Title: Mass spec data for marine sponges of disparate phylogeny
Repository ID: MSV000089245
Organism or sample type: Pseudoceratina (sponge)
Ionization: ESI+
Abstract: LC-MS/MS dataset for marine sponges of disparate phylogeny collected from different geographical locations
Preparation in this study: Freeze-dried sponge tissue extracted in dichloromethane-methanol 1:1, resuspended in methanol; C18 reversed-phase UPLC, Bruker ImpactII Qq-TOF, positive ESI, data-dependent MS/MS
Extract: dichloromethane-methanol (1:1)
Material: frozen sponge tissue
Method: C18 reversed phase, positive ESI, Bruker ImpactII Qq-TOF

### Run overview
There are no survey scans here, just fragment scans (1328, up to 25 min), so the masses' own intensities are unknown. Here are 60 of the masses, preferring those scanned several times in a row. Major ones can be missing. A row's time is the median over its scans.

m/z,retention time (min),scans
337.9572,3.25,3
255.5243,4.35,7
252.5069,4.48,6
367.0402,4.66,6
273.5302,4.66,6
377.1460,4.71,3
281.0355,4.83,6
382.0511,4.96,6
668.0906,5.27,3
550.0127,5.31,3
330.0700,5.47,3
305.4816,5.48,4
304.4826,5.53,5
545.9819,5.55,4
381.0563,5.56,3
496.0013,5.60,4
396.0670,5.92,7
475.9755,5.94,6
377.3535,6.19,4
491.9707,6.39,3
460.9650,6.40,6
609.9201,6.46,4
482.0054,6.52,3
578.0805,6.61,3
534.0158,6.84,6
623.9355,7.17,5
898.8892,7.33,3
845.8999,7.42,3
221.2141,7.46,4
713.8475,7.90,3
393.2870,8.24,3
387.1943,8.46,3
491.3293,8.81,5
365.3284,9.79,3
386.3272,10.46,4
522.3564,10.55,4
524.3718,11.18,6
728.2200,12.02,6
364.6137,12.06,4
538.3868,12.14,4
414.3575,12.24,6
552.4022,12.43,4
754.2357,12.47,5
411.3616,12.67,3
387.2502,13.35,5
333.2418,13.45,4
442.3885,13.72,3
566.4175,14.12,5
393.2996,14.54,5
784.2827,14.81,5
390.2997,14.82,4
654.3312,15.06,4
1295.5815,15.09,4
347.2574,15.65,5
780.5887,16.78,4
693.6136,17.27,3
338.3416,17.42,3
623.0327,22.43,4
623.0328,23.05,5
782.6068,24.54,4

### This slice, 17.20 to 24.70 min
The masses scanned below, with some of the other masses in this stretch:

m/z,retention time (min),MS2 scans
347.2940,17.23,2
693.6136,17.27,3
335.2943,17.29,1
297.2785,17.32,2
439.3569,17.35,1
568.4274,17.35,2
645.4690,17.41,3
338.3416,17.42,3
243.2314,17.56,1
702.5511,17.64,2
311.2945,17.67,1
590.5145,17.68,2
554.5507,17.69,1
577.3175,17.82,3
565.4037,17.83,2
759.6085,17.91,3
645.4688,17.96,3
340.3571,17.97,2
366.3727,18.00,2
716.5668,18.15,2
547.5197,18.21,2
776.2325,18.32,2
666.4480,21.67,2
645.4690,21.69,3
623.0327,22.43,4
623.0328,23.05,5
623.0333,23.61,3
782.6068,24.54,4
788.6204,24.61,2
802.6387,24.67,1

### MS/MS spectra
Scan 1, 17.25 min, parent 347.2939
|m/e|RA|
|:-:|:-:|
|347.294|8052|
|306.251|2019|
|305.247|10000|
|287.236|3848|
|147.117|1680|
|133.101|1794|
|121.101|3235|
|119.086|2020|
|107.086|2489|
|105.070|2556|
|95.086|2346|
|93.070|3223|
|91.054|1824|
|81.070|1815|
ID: A weak lead: FA 20:4 ester of isopropanol, C23H38O2, [M+H]+.
Peak assignments:
  81.070 C6H9+
  91.054 C7H7+
  93.070 C7H9+
  95.086 C7H11+
  105.070 C8H9+
  107.086 C8H11+
  119.086 C9H11+
  121.101 C9H13+
  133.101 C10H13+
  147.117 C11H15+
  287.236 C20H31O+ loss of C3H8O
  305.247 C20H33O2+ loss of C3H6
  347.294 C23H39O2+ (precursor)

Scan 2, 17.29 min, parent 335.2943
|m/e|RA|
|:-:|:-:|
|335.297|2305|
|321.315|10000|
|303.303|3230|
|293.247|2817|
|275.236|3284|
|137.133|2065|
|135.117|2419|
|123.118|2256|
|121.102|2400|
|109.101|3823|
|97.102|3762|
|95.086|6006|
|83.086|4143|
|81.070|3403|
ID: Composition C22H39O2+; not identified further.
Peak assignments:
  81.070 C6H9+
  83.086 C6H11+
  95.086 C7H11+
  97.102 C7H13+
  109.101 C8H13+
  121.102 C9H13+
  123.118 C9H15+
  135.117 C10H15+
  137.133 C10H17+
  275.236 C19H31O+ loss of C3H8O
  293.247 C19H33O2+ loss of C3H6
  335.297 C22H39O2+ (precursor)

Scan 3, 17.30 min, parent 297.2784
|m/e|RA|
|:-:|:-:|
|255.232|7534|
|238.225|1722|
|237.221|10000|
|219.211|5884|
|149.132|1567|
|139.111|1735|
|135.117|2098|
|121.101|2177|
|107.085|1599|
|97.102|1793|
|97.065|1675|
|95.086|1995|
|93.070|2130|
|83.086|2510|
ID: A weak lead: FA 16:1 ester of isopropanol, C19H36O2, [M+H]+.
Peak assignments:
  83.086 C6H11+
  93.070 C7H9+
  95.086 C7H11+
  97.065 C6H9O+
  97.102 C7H13+
  107.085 C8H11+
  121.101 C9H13+
  135.117 C10H15+
  139.111 C9H15O+
  149.132 C11H17+
  219.211 C16H27+
  237.221 C16H29O+ loss of C3H8O
  255.232 C16H31O2+ loss of C3H6

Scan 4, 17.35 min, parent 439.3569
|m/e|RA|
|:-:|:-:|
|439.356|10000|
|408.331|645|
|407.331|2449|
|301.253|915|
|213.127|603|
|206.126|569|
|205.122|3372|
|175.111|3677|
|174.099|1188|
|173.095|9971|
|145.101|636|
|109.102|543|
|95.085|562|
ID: Composition C30H47O2+; not identified further. Class: Steroids and steroid derivatives.
Ranked candidates for C30H46O2 [M+H]+:
  COC1CCC2(C)C(=CC(=O)C3=C2CCC2(C)C3CCC2C(C)CCC(C)C2CC2C)C1 (in silico): 8%
  CCC(C=CC(C)C1CCC2C3=C(CCC21C)C1(C)CCC(OC)CC1=CC3=O)C(C)C (in silico): 3%
  other: 89%
Peak assignments:
  95.085 C7H11+
  109.102 C8H13+
  145.101 C11H13+
  173.095 C12H13O+
  175.111 C12H15O+
  205.122 C13H17O2+
  213.127 C15H17O+
  301.253 C21H33O+
  407.331 C29H43O+ loss of CH4O
  439.356 C30H47O2+ (precursor)

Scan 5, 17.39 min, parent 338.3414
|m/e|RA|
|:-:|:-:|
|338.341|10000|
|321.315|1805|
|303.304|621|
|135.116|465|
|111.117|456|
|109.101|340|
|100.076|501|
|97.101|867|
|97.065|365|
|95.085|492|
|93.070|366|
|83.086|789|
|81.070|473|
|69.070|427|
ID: Lipid FA 22:1 amide (C22H43NO, [M+H]+); chains and positions are not fixed.
Peak assignments:
  69.070 C5H9+
  81.070 C6H9+
  83.086 C6H11+
  93.070 C7H9+
  95.085 C7H11+
  97.065 C6H9O+
  97.101 C7H13+
  100.076 C5H10NO+
  109.101 C8H13+
  111.117 C8H15+
  135.116 C10H15+
  303.304 C22H39+ loss of H2O + NH3
  321.315 C22H41O+ loss of NH3
  338.341 C22H44NO+ (precursor)

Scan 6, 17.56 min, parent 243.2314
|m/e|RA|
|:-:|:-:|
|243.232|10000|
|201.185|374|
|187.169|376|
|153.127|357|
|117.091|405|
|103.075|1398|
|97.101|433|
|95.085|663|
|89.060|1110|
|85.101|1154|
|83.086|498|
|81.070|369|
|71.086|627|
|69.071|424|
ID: Composition C15H31O2+; not identified further. Class: Fatty Acyls.
Peak assignments:
  69.071 C5H9+
  71.086 C5H11+
  81.070 C6H9+
  83.086 C6H11+
  85.101 C6H13+
  95.085 C7H11+
  97.101 C7H13+
  103.075 C5H11O2+
  117.091 C6H13O2+
  187.169 C11H23O2+ loss of C4H8
  201.185 C12H25O2+ loss of C3H6
  243.232 C15H31O2+ (precursor)

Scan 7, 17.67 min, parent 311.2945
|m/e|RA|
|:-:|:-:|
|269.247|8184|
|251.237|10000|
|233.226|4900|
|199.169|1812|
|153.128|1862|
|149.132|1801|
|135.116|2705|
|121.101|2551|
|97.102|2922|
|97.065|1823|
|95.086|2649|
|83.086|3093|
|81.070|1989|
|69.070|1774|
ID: Composition C20H39O2+; not identified further. Class: Fatty Acyls.
Peak assignments:
  69.070 C5H9+
  81.070 C6H9+
  83.086 C6H11+
  95.086 C7H11+
  97.065 C6H9O+
  97.102 C7H13+
  121.101 C9H13+
  135.116 C10H15+
  149.132 C11H17+
  153.128 C10H17O+
  199.169 C12H23O2+
  233.226 C17H29+
  251.237 C17H31O+ loss of C3H8O
  269.247 C17H33O2+ loss of C3H6

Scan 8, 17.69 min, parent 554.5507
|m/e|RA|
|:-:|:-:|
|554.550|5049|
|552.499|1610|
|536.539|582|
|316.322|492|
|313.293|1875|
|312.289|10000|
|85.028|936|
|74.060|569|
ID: A weak lead: Cer 35:0;O2, C35H71NO3, [M+H]+.
Peak assignments:
  74.060 C3H8NO+
  85.028 C4H5O2+
  312.289 C19H38NO2+
  316.322 C19H42NO2+
  536.539 C35H70NO2+ loss of H2O
  554.550 C35H72NO3+ (precursor)

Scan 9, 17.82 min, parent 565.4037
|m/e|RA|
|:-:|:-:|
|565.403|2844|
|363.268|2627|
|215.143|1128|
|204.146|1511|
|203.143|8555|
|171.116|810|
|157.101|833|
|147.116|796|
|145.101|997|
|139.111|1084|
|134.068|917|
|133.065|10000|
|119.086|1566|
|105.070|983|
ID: Level 2: Canthaxanthin (Euglenanone) | C40H52O2 | [M+H]+ | C1(=O)CCC(C)(C)C(C=CC(C)=CC=CC(C)=CC=CC=C(C)C=CC=C(C)C=CC2=C(C)C(=O)CCC2(C)C)=C1C. (Prenol lipids).
Peak assignments:
  105.070 C8H9+
  119.086 C9H11+
  133.065 C9H9O+
  139.111 C9H15O+
  145.101 C11H13+
  147.116 C11H15+
  157.101 C12H13+
  171.116 C13H15+
  203.143 C14H19O+
  215.143 C15H19O+
  565.403 C40H53O2+ (precursor)

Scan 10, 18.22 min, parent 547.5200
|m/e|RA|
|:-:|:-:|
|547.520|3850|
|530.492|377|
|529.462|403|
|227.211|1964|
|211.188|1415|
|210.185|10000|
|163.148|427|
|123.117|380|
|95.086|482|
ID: Formula only (level 4): ion C35H67N2O2+; adduct uncertain.
Peak assignments:
  95.086 C7H11+
  163.148 C12H19+
  210.185 C13H24NO+
  227.211 C13H27N2O+
  547.520 C35H67N2O2+ (precursor)

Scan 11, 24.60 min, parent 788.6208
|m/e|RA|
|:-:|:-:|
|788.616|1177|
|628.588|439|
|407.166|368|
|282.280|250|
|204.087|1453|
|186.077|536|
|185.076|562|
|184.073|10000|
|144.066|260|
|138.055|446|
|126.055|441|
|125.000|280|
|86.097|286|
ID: Fragments are those of a phosphatidylcholine. Mass fits PC 36:1, C44H86NO8P, as [M+H]+.
Peak assignments:
  126.055 C6H8NO2+
  138.055 C7H8NO2+
  184.073 C5H15NO4P+
  204.087 C8H14NO5+
  628.588 C38H78NO5+
  788.616 C44H87NO8P+ (precursor)

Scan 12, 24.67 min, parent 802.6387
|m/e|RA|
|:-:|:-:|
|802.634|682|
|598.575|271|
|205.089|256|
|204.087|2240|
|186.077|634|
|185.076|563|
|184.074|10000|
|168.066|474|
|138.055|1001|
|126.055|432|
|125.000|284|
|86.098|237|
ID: Likely formula C45H88NO8P ([M+H]+, ion C45H89NO8P+). Class: Glycerophospholipids.
Peak assignments:
  126.055 C6H8NO2+
  138.055 C7H8NO2+
  168.066 C8H10NO3+
  184.074 C5H15NO4P+
  204.087 C8H14NO5+
  802.634 C45H89NO8P+ (precursor)

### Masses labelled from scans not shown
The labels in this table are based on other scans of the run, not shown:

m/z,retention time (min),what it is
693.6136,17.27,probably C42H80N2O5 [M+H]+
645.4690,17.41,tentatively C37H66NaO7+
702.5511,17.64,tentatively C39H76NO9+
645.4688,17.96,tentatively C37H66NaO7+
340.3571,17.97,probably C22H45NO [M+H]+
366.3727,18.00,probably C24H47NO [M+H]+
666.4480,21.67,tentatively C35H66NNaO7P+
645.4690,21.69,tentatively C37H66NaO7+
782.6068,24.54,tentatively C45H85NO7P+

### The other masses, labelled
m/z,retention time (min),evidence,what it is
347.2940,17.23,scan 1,"tentatively FA 20:4 ester of isopropanol, C23H38O2 [M+H]+"
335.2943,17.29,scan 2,C22H39O2+
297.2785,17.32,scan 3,"tentatively FA 16:1 ester of isopropanol, C19H36O2 [M+H]+"
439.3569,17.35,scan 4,C30H47O2+
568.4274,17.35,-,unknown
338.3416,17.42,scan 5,"FA 22:1 amide, C22H43NO [M+H]+, usually a lab contaminant"
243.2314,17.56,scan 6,C15H31O2+
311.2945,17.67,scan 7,C20H39O2+
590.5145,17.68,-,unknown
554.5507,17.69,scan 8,"tentatively Cer 35:0;O2, C35H71NO3 [M+H]+"
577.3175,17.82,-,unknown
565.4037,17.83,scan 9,"putatively Canthaxanthin (Euglenanone), C40H52O2 [M+H]+"
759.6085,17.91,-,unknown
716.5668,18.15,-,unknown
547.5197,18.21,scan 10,C35H67N2O2+
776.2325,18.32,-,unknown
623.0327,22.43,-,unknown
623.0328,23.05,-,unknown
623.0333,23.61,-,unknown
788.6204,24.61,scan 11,"PC 36:1, C44H86NO8P [M+H]+"
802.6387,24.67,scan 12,probably C45H88NO8P [M+H]+